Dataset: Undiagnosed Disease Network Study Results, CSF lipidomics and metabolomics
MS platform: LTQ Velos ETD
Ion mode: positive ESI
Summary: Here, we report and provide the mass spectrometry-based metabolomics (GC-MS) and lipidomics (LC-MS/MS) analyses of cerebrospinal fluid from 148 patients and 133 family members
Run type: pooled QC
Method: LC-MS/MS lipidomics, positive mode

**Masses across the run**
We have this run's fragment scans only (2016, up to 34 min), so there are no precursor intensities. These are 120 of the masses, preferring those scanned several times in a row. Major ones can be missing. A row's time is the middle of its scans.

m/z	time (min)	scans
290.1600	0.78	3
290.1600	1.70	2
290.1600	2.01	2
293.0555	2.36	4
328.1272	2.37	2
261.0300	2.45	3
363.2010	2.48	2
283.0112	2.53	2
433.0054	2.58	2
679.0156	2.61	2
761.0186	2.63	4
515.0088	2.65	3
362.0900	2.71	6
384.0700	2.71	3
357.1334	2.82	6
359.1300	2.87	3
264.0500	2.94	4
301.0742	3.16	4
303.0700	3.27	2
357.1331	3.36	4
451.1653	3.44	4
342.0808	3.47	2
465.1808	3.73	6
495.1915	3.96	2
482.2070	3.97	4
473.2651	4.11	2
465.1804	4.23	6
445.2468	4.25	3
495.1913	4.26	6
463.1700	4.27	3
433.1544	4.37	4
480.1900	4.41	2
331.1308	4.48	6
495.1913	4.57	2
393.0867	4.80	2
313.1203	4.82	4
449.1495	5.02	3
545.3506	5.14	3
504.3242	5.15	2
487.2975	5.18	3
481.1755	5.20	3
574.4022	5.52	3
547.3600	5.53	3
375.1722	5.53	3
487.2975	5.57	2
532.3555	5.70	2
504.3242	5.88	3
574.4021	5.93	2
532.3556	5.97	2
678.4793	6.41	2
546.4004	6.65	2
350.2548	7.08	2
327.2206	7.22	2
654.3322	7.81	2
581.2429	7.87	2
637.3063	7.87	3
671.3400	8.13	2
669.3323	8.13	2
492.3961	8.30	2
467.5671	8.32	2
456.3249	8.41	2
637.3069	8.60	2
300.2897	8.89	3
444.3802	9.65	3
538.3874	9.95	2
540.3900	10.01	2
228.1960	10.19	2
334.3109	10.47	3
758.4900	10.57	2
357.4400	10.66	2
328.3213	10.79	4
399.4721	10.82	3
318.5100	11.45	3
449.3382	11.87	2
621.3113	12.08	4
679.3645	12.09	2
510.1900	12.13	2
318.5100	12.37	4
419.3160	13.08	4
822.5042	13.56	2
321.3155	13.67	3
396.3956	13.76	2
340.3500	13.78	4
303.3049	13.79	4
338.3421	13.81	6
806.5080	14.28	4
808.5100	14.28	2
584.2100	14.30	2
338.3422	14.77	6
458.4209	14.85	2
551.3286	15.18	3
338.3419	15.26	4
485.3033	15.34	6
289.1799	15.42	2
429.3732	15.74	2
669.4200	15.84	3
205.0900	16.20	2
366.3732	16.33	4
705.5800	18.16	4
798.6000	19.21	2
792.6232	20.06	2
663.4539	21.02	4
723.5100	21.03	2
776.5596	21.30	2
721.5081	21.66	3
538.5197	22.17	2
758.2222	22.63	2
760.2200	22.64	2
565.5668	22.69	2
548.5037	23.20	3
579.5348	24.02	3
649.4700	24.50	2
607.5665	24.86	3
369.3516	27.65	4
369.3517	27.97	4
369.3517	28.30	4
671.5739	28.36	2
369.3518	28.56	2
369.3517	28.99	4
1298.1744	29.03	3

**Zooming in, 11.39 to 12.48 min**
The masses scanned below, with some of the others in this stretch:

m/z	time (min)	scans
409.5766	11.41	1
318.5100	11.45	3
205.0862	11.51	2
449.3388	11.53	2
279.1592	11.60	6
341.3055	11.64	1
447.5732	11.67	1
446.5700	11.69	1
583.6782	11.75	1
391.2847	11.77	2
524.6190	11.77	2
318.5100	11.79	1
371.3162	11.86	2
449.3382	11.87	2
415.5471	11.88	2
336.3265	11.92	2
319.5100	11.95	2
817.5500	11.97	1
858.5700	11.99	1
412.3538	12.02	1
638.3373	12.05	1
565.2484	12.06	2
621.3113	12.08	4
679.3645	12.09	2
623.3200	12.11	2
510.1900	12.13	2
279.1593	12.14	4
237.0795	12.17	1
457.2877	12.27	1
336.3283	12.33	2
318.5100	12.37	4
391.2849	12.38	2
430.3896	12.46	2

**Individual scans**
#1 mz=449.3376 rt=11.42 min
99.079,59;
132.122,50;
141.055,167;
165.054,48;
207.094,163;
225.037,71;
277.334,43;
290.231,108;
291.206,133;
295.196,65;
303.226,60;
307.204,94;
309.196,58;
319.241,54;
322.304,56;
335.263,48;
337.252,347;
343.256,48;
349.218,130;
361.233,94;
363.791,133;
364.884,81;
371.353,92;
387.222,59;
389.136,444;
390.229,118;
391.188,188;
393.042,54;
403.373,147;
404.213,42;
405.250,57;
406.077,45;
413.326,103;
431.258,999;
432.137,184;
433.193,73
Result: Ion formula probably C26H45N2O4+.

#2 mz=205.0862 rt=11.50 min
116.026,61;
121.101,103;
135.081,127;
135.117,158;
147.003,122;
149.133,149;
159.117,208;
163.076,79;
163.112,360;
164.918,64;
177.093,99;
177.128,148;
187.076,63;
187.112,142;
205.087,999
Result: Ion formula probably C12H13O3+. This scan alone may not settle the call.

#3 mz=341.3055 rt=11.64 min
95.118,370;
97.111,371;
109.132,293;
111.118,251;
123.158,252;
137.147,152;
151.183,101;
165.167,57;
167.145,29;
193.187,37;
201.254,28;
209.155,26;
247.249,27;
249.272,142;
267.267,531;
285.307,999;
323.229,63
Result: Ion formula C21H41O3+; adduct and structure open. This scan alone may not settle the call.

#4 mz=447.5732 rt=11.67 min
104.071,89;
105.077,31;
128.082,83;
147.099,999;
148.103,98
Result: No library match. No confident formula. Small ions: 128.082 C5H10N3O+, 104.071 C4H10NO2+.

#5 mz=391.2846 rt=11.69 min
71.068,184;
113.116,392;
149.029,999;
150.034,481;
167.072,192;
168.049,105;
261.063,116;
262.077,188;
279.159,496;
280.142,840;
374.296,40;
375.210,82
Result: Ion formula probably C24H39O4+. Much of the strong signal is not assigned to this ion.

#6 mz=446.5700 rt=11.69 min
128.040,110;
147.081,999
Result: Reads as siloxane background ion. This scan alone may not settle the call.

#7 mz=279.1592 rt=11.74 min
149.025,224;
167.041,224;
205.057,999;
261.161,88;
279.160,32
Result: Ion formula C16H23O4+; adduct and structure open. This scan alone may not settle the call. Much of the strong signal is not assigned to this ion.

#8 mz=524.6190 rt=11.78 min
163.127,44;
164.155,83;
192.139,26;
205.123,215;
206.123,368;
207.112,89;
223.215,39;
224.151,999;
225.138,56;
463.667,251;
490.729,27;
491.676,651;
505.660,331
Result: Reads as inorganic or metal-containing ion. This scan alone may not settle the call.

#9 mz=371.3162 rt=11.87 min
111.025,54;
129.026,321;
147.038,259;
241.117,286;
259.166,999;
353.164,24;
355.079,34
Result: Ion formula C22H43O4+; adduct and structure open. This scan alone may not settle the call. Much of the strong signal is not assigned to this ion.

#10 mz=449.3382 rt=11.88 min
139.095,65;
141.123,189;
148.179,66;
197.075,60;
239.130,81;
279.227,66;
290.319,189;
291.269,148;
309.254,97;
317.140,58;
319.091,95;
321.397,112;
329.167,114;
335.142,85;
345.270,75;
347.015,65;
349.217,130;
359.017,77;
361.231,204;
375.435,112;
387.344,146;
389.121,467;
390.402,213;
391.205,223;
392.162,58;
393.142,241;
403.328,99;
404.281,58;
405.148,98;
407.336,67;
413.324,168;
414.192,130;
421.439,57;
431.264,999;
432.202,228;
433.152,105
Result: Ion formula C26H45N2O4+; adduct and structure open. This scan alone may not settle the call.

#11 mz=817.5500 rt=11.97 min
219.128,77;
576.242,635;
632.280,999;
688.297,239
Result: Ion formula probably C48H73N4O7+. This scan alone may not settle the call. Much of the strong signal is not assigned to this ion.

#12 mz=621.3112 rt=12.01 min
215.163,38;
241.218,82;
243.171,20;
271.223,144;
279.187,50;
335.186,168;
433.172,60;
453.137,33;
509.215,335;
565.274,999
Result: Ion formula C33H51O7P2+; adduct and structure open. This scan alone may not settle the call. Much of the strong signal is not assigned to this ion.

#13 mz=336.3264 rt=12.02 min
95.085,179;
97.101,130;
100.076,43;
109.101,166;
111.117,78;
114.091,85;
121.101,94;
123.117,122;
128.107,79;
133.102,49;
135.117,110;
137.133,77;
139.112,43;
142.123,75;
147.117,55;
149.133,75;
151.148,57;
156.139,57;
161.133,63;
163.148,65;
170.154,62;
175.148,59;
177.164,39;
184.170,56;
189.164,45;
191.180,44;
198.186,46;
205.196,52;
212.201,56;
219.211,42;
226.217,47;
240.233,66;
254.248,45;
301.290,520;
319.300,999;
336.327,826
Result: Ion formula C22H42NO+; adduct and structure open.
Fragment ions:
336.327 C22H42NO+ precursor
319.300 C22H39O+ (NH3 lost)
301.290 C22H37+ (H2O + NH3 lost)
254.248 C16H32NO+ (C6H10 lost)
240.233 C15H30NO+ (C7H12 lost)
226.217 C14H28NO+ (C8H14 lost)
219.211 C16H27+ (C6H15NO lost)
212.201 C13H26NO+ (C9H16 lost)
205.196 C15H25+ (C7H17NO lost)
198.186 C12H24NO+ (C10H18 lost)
191.180 C14H23+ (C8H19NO lost)
184.170 C11H22NO+ (C11H20 lost)
175.148 C13H19+
170.154 C10H20NO+ (C12H22 lost)
163.148 C12H19+ (C10H23NO lost)
161.133 C12H17+
156.139 C9H18NO+ (C13H24 lost)
151.148 C11H19+ (C11H23NO lost)
149.133 C11H17+ (C11H25NO lost)
147.117 C11H15+
142.123 C8H16NO+ (C14H26 lost)
139.112 C9H15O+ (C13H27N lost)
137.133 C10H17+ (C12H25NO lost)
135.117 C10H15+
133.102 C10H13+
128.107 C7H14NO+
123.117 C9H15+
121.101 C9H13+
114.091 C6H12NO+
111.117 C8H15+
109.101 C8H13+
100.076 C5H10NO+
97.101 C7H13+
95.085 C7H11+

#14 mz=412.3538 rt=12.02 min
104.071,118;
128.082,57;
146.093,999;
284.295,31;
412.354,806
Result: Ion C23H46N3O3+, likely [M+H]+ of C23H45N3O3; structure open.
Fragment ions:
412.354 C23H46N3O3+ precursor
146.093 C5H12N3O2+
128.082 C5H10N3O+
104.071 C4H10NO2+
Candidates for C23H45N3O3 [M+H]+, with the chance of each:
CCCCCCCCCCCCCCCCCC(=O)NC(=N)N(C)CC(=O)OC (in silico): 0.13
CCCCCCCCCCCCCCCCCC(=O)N(CCCC(=O)O)C(=N)N (in silico): 0.03
something else: 0.84

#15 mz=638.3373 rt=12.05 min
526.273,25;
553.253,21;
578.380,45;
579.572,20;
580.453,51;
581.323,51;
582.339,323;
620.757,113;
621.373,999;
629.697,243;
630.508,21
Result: Ion formula probably C33H54NO7P2+. Another ion of the same compound would help confirm this. Much of the strong signal is not assigned to this ion.

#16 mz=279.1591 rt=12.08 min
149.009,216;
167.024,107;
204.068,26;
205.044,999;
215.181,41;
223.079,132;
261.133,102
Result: Ion formula probably C16H23O4+. This scan alone may not settle the call. Much of the strong signal is not assigned to this ion.

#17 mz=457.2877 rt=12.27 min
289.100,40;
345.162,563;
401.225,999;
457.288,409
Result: Ion C28H42O3P+, likely [M+H]+ of C28H41O3P; structure open.
Fragment ions:
457.288 C28H42O3P+ precursor
401.225 C24H34O3P+ (C4H8 lost)
345.162 C20H26O3P+ (C8H16 lost)
Candidates for C28H41O3P [M+H]+, with the chance of each:
CC(C)(C)c1cc(C(C)(C)C)c2op(O)oc3c(C(C)(C)C)cc(C(C)(C)C)cc3c2c1: 0.27
something else: 0.73

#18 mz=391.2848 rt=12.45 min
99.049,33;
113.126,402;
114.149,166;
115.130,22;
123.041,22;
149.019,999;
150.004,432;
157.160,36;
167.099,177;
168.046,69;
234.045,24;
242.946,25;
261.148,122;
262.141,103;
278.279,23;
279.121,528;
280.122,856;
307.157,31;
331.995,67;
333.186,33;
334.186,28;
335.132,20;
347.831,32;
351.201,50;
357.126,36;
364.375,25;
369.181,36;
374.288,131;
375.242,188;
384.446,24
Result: Ion formula probably C24H39O4+. Much of the strong signal is not assigned to this ion.

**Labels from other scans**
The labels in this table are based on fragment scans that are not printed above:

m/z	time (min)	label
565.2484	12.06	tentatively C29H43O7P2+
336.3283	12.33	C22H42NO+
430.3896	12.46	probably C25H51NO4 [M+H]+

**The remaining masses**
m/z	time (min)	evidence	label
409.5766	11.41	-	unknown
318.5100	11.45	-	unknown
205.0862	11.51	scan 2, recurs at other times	tentatively C12H13O3+ (perhaps background, or a peak's tail)
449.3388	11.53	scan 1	tentatively C26H45N2O4+
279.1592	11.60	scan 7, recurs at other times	probably C16H23O4+ (the spectrum may be mixed) (perhaps background, or a peak's tail)
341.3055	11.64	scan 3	probably C21H41O3+
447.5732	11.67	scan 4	unknown
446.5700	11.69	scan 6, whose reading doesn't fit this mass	unknown
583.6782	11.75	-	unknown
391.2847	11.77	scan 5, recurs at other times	tentatively C24H39O4+ (the spectrum may be mixed) (perhaps background, or a peak's tail)
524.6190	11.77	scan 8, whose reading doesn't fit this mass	unknown
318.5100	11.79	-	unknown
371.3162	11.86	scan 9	probably C22H43O4+ (the spectrum may be mixed)
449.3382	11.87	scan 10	probably C26H45N2O4+
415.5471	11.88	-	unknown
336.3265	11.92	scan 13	C22H42NO+
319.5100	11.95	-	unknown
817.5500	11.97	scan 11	tentatively C48H73N4O7+ (the spectrum may be mixed)
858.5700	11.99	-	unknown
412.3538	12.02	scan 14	probably C23H45N3O3 [M+H]+
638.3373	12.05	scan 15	tentatively C33H54NO7P2+ (the spectrum may be mixed)
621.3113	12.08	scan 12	probably C33H51O7P2+ (the spectrum may be mixed)
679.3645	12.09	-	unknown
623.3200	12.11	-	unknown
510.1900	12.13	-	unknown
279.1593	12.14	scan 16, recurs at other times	tentatively C16H23O4+ (the spectrum may be mixed) (perhaps background, or a peak's tail)
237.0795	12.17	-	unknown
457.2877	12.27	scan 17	probably C28H41O3P [M+H]+
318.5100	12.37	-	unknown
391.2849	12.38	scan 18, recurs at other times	tentatively C24H39O4+ (the spectrum may be mixed) (perhaps background, or a peak's tail)